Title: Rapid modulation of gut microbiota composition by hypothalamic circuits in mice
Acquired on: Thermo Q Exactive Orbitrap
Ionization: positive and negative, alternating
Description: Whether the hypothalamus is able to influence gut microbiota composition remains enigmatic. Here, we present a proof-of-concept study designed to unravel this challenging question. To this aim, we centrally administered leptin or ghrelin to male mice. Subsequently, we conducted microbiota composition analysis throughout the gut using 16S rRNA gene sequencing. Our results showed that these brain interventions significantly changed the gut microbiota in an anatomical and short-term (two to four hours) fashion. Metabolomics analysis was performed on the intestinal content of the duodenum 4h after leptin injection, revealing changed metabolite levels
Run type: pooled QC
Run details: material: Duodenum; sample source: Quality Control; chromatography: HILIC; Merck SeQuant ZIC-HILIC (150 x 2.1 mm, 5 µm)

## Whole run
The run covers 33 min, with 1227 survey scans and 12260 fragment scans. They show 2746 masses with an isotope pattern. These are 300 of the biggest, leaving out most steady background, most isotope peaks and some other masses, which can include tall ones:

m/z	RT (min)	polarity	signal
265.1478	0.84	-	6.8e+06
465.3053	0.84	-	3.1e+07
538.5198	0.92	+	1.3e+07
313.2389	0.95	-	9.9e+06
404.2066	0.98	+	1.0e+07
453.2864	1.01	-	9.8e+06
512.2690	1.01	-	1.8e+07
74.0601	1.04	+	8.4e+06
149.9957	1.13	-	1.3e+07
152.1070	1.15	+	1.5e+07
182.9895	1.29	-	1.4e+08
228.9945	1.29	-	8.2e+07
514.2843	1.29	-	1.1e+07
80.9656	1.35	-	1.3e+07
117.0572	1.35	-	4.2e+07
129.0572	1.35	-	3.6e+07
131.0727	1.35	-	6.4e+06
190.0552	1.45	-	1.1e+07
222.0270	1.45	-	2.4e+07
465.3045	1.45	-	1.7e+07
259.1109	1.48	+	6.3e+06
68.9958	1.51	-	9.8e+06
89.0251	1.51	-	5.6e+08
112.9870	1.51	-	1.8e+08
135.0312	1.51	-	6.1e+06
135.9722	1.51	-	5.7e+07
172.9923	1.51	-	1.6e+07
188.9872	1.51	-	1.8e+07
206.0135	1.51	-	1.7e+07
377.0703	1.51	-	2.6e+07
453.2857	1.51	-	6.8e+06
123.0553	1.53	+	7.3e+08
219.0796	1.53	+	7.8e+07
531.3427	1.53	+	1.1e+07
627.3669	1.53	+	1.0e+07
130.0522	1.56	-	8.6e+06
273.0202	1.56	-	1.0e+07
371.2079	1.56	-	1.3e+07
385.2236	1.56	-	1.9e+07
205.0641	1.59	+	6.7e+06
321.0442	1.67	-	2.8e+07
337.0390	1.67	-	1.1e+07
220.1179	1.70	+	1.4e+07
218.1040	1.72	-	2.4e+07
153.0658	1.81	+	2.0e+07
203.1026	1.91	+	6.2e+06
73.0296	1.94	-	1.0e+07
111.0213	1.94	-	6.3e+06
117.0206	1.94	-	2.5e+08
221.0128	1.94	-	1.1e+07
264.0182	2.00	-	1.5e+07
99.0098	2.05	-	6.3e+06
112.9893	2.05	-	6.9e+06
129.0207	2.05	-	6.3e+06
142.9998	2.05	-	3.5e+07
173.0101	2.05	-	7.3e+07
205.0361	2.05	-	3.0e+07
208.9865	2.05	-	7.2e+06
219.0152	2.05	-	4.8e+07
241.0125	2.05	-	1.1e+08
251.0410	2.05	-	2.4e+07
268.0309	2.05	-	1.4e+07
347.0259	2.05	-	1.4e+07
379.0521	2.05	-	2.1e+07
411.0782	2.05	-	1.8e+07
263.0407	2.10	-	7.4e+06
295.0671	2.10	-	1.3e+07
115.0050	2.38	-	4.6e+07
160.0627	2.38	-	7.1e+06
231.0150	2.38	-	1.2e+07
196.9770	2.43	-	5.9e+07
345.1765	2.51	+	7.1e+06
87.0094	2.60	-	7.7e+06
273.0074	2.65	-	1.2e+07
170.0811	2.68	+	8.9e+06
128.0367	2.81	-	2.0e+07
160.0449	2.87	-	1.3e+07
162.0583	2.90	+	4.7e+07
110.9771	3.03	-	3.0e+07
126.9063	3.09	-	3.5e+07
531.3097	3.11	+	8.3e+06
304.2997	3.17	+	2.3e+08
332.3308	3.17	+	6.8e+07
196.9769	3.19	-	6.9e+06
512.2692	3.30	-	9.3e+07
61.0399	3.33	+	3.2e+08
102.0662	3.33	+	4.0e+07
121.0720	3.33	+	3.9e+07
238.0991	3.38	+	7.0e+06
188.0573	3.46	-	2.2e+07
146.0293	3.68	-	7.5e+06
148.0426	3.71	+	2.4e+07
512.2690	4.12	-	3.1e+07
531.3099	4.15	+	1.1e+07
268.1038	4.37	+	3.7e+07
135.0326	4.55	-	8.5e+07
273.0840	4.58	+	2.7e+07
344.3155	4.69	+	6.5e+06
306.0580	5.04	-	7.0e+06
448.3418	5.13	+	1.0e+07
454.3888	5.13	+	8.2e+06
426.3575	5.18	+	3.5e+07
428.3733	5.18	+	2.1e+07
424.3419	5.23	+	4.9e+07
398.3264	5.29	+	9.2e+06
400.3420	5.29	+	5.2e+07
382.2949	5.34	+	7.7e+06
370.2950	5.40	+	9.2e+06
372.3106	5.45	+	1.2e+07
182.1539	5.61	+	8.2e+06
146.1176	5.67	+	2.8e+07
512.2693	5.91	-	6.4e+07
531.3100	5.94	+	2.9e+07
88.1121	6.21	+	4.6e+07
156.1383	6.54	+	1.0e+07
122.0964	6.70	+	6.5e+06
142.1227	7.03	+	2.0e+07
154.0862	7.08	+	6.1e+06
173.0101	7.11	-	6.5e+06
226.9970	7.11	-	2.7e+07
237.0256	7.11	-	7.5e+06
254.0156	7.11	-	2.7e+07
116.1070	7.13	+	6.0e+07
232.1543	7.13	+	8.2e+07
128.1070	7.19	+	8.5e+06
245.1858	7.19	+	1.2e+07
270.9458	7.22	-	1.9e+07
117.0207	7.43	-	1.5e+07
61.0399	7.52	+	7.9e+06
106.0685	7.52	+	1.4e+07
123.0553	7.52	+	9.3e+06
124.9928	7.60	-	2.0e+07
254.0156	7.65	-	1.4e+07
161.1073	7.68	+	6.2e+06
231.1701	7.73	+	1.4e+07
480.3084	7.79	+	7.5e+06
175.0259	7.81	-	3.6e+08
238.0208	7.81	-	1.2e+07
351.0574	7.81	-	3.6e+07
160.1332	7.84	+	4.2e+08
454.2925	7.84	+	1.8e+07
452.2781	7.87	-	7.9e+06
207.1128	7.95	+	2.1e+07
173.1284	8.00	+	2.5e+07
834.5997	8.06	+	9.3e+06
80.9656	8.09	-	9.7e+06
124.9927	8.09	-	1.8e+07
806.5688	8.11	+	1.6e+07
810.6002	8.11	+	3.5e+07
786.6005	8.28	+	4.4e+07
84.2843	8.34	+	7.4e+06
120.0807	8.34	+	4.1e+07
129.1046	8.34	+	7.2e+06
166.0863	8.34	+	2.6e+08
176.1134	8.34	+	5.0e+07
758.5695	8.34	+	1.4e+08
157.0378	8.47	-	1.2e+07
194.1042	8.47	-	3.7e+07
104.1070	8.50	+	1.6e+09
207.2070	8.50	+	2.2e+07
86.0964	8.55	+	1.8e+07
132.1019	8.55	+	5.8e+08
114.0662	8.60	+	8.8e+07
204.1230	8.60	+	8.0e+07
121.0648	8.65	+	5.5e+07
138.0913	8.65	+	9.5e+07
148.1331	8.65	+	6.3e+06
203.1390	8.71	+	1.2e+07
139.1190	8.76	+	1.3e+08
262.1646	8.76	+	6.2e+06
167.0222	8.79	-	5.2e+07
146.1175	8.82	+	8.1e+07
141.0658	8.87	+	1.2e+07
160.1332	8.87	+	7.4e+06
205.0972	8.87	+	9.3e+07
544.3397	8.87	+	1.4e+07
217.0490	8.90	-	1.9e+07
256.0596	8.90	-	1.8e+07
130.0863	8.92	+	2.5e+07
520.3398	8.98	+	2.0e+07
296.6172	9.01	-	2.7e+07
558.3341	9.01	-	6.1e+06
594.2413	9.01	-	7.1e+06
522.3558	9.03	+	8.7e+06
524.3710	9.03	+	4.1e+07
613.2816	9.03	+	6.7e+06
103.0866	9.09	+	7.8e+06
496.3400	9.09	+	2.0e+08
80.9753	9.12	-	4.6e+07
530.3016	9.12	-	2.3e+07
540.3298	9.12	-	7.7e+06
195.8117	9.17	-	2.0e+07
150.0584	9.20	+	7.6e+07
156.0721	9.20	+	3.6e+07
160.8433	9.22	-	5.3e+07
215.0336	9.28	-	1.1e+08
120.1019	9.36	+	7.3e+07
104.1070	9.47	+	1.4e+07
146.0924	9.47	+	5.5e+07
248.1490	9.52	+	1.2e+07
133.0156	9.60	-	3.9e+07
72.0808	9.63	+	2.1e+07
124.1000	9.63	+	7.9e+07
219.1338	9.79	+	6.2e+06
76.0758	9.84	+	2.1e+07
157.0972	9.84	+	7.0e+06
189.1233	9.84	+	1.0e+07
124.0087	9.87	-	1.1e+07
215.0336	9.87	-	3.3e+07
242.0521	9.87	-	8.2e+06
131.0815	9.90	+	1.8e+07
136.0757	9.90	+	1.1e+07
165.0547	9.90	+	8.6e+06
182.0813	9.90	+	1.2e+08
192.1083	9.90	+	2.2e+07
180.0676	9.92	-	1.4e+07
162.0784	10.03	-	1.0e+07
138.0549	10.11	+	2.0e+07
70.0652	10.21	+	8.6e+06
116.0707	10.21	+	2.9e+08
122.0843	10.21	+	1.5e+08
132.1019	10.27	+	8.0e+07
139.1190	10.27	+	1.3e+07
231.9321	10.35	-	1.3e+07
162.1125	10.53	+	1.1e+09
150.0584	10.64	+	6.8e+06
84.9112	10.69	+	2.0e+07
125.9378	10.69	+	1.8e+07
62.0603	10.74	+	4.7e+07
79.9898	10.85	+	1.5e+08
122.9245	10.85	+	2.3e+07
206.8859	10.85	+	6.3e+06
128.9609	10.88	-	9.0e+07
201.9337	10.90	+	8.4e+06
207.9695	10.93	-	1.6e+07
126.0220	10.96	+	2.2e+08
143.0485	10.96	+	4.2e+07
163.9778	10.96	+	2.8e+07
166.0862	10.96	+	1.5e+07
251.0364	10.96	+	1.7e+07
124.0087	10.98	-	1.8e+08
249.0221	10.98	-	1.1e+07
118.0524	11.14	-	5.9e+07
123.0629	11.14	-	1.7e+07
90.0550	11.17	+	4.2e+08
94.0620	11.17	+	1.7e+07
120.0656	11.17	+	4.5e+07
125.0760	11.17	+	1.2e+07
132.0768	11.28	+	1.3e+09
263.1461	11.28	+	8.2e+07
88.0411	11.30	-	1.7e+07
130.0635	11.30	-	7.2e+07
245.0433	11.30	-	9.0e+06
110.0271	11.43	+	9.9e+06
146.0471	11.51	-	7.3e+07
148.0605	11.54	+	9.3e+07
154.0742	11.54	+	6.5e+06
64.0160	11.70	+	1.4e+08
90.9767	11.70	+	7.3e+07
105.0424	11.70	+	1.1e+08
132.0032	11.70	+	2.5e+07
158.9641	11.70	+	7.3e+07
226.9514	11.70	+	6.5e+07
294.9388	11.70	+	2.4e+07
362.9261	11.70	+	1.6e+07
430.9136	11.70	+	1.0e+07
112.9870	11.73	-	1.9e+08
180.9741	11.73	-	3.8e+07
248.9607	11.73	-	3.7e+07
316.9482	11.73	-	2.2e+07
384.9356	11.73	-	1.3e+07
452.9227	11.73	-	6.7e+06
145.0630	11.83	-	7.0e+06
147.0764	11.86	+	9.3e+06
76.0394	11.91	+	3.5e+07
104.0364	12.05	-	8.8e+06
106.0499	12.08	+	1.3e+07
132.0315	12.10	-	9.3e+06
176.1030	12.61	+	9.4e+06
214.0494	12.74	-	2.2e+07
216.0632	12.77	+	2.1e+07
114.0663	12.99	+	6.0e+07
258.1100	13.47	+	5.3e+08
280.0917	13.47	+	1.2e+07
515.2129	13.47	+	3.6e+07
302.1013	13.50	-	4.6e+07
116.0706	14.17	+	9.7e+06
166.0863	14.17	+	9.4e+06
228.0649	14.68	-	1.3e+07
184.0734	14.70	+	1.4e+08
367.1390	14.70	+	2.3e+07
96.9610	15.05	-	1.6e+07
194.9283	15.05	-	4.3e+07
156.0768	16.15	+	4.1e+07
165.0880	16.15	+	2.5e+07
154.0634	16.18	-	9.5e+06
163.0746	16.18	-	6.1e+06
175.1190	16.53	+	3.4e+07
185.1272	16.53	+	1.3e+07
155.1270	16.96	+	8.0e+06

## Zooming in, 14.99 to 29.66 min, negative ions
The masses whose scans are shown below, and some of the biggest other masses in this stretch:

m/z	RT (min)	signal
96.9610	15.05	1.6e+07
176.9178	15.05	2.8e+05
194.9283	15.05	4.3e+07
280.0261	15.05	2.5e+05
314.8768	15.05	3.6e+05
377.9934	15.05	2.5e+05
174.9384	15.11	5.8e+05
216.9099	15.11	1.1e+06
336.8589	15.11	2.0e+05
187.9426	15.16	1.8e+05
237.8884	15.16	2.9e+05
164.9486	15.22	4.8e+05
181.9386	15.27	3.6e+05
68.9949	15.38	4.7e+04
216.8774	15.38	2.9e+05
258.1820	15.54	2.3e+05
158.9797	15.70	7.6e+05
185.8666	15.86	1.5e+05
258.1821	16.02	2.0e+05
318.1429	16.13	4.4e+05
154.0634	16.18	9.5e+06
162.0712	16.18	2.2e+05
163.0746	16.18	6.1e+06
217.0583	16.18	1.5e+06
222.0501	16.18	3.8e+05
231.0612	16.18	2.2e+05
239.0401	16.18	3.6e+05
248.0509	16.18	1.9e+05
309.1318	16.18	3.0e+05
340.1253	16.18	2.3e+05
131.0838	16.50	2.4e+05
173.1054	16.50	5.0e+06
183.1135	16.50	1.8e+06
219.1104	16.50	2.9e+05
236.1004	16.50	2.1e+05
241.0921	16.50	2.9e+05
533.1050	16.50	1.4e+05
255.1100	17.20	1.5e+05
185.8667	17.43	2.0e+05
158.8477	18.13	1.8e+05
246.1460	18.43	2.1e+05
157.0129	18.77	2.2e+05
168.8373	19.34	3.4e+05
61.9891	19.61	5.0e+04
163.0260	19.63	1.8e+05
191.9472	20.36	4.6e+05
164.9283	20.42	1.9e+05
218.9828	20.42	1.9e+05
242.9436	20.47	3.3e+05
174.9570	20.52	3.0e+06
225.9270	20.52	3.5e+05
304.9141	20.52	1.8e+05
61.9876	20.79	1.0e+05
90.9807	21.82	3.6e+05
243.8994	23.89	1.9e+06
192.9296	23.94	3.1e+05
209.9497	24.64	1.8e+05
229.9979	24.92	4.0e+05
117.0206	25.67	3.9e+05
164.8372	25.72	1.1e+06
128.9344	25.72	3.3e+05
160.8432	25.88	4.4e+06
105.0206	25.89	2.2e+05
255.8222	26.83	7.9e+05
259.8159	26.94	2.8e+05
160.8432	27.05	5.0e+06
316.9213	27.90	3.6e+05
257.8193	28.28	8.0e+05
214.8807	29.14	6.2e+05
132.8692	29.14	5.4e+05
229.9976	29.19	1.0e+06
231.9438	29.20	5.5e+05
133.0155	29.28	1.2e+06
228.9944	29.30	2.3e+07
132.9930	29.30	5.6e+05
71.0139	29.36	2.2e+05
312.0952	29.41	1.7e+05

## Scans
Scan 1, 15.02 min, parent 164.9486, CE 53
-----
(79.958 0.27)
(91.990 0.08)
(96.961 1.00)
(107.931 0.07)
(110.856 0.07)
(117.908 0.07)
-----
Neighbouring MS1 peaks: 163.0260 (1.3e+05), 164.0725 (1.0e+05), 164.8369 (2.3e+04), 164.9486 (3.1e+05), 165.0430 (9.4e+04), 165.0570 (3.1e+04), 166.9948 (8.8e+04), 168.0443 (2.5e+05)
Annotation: Reads as inorganic or metal-containing ion.

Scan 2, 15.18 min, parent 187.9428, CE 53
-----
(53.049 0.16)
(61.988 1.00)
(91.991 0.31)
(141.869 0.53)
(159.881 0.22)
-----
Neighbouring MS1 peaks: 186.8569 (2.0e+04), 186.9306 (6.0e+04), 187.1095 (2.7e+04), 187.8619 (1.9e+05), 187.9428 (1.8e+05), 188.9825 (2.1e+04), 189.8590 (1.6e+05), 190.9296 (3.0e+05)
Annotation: Reads as inorganic or metal-containing ion. A better scan would help confirm this. The spectrum may be mixed.

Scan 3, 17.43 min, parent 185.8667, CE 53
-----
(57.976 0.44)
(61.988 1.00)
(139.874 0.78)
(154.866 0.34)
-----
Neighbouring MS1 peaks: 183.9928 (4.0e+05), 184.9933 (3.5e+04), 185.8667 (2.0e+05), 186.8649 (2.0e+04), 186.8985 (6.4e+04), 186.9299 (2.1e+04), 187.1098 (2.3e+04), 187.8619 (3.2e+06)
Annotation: Reads as inorganic or metal-containing ion.

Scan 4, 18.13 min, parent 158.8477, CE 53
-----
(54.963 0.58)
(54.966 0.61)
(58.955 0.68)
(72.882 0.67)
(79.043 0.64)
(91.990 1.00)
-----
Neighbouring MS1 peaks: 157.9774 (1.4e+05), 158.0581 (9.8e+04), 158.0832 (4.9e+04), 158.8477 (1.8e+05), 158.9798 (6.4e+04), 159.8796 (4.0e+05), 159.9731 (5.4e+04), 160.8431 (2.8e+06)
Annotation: Reads as inorganic or metal-containing ion.

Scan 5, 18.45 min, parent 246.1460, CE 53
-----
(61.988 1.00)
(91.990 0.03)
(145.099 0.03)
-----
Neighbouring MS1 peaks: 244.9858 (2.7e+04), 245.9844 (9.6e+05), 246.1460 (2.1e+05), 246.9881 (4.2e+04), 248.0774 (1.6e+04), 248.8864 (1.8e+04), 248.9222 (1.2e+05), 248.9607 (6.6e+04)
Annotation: The ion is C10H20N3O4-.

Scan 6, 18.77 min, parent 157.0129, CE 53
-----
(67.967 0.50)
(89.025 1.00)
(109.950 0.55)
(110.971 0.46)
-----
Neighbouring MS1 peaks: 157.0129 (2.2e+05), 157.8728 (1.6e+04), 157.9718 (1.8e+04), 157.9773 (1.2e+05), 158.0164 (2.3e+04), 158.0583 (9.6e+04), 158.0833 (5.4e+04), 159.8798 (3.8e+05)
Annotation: Reads as inorganic or metal-containing ion.

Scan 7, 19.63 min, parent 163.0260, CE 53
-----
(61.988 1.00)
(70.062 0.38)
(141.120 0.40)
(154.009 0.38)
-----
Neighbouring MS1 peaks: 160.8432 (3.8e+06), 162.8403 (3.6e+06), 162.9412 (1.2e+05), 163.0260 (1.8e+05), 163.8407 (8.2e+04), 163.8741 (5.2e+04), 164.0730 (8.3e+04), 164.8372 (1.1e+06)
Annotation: Best ion formula, uncertain: C6H3N4O2-. The spectrum may be mixed.

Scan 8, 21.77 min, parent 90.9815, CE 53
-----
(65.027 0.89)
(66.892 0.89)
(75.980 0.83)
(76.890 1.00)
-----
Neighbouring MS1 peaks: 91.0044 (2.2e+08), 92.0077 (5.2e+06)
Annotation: Reads as inorganic or metal-containing ion. The spectrum may be mixed.

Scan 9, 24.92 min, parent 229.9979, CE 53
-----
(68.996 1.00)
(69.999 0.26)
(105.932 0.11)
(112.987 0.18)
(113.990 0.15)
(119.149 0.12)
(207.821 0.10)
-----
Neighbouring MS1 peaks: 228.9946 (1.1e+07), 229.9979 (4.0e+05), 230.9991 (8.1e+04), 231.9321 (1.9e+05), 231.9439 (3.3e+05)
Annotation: Best ion formula, uncertain: C4H3F6O4-. What was isolated is the M+1 isotope of that ion.

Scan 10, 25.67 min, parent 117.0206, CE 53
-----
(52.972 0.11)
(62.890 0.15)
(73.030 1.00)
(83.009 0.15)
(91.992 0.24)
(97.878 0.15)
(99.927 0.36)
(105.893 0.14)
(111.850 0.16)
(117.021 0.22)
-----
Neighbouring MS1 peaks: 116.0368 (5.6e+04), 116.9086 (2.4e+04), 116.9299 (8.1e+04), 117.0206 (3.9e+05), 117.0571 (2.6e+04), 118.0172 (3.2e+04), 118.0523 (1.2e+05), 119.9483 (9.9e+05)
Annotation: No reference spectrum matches. No formula scored well. Precursor loses CO2 to 73.030. Small ions: 73.030 C3H5O2-.

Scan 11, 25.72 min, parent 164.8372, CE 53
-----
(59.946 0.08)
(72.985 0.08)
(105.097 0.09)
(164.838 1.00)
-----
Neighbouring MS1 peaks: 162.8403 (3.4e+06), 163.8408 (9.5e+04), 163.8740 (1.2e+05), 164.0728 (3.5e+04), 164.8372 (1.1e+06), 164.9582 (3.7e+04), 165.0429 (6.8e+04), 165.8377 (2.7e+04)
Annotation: Reads as inorganic or metal-containing ion. A better scan would help confirm this.

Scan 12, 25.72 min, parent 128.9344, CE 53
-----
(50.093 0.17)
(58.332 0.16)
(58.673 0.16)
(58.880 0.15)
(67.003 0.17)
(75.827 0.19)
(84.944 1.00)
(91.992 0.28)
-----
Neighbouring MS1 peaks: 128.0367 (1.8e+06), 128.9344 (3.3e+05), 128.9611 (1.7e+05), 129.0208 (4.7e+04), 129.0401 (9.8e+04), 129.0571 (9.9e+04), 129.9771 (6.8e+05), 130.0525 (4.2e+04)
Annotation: Reads as inorganic or metal-containing ion. The spectrum may be mixed.

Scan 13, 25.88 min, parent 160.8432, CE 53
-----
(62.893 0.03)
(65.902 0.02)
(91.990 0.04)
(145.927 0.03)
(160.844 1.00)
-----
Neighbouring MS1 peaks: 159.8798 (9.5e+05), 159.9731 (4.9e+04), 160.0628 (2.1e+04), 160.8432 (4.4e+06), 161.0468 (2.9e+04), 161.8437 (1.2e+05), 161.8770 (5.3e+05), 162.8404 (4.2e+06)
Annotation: Reads as inorganic or metal-containing ion.

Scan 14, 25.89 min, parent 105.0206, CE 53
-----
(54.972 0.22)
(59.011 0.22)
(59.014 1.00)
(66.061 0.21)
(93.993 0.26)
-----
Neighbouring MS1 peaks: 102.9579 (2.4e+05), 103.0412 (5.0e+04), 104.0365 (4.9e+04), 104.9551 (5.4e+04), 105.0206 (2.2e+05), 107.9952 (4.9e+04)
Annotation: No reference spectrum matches. No formula scored well. Precursor loses CH2O2 to 59.014. Small ions: 59.014 C2H3O2-.

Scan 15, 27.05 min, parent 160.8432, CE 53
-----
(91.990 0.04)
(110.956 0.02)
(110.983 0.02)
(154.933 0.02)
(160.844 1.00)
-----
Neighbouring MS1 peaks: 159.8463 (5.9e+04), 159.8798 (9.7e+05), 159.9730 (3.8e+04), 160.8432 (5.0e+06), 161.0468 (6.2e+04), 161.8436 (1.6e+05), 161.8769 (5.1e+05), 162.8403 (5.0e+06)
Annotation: Reads as inorganic or metal-containing ion.

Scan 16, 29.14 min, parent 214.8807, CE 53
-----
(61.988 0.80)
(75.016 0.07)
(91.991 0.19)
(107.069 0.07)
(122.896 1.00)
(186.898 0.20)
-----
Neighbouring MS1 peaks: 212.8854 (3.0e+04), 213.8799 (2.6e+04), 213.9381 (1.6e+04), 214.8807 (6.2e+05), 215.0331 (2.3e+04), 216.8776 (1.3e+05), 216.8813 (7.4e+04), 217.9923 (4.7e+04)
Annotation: Reads as inorganic or metal-containing ion.

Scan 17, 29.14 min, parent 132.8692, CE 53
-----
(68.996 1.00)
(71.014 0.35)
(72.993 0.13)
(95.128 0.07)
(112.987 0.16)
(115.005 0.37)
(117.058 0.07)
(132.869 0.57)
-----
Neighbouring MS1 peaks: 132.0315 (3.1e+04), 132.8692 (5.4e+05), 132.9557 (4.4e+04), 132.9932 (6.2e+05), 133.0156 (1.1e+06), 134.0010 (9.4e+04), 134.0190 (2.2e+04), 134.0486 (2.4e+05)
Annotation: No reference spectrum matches. No formula scored well. The spectrum may be mixed.

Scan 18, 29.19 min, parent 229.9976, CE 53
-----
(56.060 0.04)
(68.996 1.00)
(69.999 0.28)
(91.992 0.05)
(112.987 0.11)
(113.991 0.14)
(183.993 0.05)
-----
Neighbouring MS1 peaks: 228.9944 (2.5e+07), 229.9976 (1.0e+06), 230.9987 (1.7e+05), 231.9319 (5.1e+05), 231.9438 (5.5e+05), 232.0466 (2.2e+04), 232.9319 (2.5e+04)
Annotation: Best ion formula, uncertain: C4H3F6O4-. What was isolated is the M+1 isotope of that ion.

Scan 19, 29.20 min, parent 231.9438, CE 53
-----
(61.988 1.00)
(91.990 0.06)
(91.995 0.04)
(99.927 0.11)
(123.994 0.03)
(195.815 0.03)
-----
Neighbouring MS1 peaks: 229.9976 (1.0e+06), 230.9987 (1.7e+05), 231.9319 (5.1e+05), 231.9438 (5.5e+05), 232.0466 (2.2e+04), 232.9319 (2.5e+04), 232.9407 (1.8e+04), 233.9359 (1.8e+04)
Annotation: Reads as inorganic or metal-containing ion. A better scan would help confirm this.

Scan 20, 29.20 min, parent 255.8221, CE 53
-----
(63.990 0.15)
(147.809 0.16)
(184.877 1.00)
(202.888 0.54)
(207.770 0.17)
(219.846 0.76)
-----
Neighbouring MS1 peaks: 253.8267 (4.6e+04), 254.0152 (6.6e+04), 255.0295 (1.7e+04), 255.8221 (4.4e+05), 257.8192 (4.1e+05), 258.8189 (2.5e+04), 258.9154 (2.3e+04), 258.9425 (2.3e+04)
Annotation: Reads as inorganic or metal-containing ion.

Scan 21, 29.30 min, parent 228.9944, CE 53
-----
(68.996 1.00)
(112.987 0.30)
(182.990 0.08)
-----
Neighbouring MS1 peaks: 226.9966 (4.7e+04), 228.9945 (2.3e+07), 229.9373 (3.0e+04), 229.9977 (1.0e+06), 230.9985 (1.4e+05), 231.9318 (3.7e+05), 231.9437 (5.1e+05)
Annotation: Best ion formula, uncertain: C4H3F6O4-.
Fragment ions: m/z 182.990 C3HF6O2- (loss of CH2O2); m/z 68.996 CF3-

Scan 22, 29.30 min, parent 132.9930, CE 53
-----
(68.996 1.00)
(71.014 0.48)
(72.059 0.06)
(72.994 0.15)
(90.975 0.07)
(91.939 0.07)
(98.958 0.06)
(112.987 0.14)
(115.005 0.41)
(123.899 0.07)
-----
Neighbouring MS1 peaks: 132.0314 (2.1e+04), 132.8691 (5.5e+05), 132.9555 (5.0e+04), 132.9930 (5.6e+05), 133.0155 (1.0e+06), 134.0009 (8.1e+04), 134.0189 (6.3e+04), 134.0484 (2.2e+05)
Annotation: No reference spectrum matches. No formula scored well. Small ions: 71.014 C3H3O2-. The spectrum may be mixed.

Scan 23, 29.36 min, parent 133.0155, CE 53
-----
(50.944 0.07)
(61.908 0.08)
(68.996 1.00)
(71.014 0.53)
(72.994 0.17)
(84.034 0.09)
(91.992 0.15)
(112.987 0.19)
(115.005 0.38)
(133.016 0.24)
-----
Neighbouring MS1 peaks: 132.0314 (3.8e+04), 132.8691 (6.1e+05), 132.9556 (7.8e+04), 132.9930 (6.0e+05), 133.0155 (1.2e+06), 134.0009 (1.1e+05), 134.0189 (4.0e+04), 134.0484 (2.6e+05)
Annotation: Best ion formula, uncertain: C5HN4O-. A better scan would help confirm this. The spectrum may be mixed.

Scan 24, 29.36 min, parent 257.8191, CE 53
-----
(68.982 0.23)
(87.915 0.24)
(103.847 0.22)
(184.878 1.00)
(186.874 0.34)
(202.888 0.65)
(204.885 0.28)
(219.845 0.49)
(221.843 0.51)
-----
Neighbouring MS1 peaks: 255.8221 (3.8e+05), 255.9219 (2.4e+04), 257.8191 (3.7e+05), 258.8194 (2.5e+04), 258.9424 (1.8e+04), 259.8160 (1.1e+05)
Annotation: Reads as inorganic or metal-containing ion.

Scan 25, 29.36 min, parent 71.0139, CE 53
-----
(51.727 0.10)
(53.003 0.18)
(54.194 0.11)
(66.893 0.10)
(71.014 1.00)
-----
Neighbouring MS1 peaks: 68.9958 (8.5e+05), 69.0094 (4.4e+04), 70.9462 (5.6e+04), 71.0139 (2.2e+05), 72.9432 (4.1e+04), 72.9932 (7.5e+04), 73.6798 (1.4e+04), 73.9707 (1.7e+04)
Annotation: C3H3O2-; most likely C3H4O2 as [M-H]-. No structure assigned.

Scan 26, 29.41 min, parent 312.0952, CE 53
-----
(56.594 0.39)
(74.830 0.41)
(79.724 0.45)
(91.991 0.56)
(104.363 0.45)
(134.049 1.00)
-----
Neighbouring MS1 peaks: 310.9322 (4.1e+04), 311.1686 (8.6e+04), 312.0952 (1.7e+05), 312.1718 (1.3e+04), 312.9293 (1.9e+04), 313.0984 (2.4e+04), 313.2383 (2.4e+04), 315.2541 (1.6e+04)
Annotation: Likely Adenosine, Nc1ncnc2c1ncn2C1OC(CO)C(O)C1O or a close isomer (C10H13N5O4, [M+HCOO]-). Much of the strong signal is not assigned to this ion.

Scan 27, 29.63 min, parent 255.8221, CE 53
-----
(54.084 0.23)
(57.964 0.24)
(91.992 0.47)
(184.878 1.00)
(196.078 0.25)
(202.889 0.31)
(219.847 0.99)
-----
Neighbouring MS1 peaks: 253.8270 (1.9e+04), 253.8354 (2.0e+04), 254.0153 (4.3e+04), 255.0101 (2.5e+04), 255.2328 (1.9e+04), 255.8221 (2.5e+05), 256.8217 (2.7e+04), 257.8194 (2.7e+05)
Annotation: Reads as inorganic or metal-containing ion.

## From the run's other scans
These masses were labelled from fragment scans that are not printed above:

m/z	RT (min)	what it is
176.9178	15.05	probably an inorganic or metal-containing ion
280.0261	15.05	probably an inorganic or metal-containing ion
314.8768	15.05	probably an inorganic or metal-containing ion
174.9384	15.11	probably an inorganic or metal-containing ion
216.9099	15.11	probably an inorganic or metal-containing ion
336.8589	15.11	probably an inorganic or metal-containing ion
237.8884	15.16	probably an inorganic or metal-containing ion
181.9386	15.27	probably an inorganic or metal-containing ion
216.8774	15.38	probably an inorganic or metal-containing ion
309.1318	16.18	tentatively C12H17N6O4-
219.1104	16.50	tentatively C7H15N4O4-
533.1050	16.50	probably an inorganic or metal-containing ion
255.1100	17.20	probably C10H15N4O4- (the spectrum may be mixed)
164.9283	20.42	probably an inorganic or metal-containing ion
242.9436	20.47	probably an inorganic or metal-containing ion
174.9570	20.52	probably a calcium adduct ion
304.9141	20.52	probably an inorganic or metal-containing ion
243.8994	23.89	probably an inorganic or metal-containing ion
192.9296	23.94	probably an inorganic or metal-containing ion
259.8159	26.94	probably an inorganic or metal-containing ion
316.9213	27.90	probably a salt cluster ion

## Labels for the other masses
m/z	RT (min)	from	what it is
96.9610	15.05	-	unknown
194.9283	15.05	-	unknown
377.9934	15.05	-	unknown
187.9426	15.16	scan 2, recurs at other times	probably an inorganic or metal-containing ion (perhaps background, or a peak's tail)
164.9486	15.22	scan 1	probably an inorganic or metal-containing ion
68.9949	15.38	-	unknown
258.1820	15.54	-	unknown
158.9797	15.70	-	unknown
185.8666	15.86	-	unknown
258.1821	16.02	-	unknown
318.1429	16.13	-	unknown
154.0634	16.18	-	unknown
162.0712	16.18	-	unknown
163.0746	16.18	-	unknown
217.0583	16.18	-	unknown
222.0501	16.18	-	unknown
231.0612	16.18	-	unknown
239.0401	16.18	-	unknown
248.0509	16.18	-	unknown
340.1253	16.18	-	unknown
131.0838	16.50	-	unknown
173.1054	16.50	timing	probably [M-H]- of the molecule that gives 219.1104 (tentatively C6H14N4O2)
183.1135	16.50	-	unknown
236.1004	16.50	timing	probably [M+NO3]- of the molecule that gives 219.1104 (tentatively C6H14N4O2)
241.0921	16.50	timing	probably [M-H+HCOONa]- of the molecule that gives 219.1104 (tentatively C6H14N4O2)
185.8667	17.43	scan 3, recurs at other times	probably an inorganic or metal-containing ion (perhaps background, or a peak's tail)
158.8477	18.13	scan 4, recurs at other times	probably an inorganic or metal-containing ion (perhaps background, or a peak's tail)
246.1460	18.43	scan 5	C10H20N3O4-
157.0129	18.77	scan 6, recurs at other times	probably an inorganic or metal-containing ion (perhaps background, or a peak's tail)
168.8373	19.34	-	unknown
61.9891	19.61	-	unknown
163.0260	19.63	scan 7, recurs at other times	tentatively C6H3N4O2- (the spectrum may be mixed) (perhaps background, or a peak's tail)
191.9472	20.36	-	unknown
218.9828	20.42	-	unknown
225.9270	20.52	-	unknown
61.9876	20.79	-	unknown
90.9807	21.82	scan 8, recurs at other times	probably an inorganic or metal-containing ion (perhaps background, or a peak's tail)
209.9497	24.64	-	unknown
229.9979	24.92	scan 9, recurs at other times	perhaps an isotope peak of C4H3F6O4- (perhaps background, or a peak's tail)
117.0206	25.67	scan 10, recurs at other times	unknown (perhaps background, or a peak's tail)
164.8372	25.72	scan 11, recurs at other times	probably an inorganic or metal-containing ion (perhaps background, or a peak's tail)
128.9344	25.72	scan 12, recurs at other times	probably an inorganic or metal-containing ion (perhaps background, or a peak's tail)
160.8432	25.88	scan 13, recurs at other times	probably an inorganic or metal-containing ion (perhaps background, or a peak's tail)
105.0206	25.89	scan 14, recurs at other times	unknown (perhaps background, or a peak's tail)
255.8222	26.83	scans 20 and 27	probably an inorganic or metal-containing ion
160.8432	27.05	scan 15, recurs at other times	probably an inorganic or metal-containing ion (perhaps background, or a peak's tail)
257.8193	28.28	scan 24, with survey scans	probably an isotope peak of 255.8222
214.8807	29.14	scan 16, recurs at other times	probably an inorganic or metal-containing ion (perhaps background, or a peak's tail)
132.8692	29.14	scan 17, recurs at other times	unknown (perhaps background, or a peak's tail)
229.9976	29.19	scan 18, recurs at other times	perhaps an isotope peak of C4H3F6O4- (perhaps background, or a peak's tail)
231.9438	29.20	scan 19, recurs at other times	probably an inorganic or metal-containing ion (perhaps background, or a peak's tail)
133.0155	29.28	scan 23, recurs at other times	tentatively C5HN4O- (the spectrum may be mixed) (perhaps background, or a peak's tail)
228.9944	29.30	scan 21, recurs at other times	tentatively C4H3F6O4- (perhaps background, or a peak's tail)
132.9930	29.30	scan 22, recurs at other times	unknown (perhaps background, or a peak's tail)
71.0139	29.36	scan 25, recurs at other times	probably C3H4O2 [M-H]- (perhaps background, or a peak's tail)
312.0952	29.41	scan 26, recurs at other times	likely Adenosine or an isomer, C10H13N5O4 [M+HCOO]- (the spectrum may be mixed) (perhaps background, or a peak's tail)

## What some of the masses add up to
- At 16.50 min, 4 masses probably come from one molecule, C6H14N4O2: 219.1104 [M+HCOO]-, 173.1054 [M-H]-, 236.1004 [M+NO3]- and 241.0921 [M-H+HCOONa]-.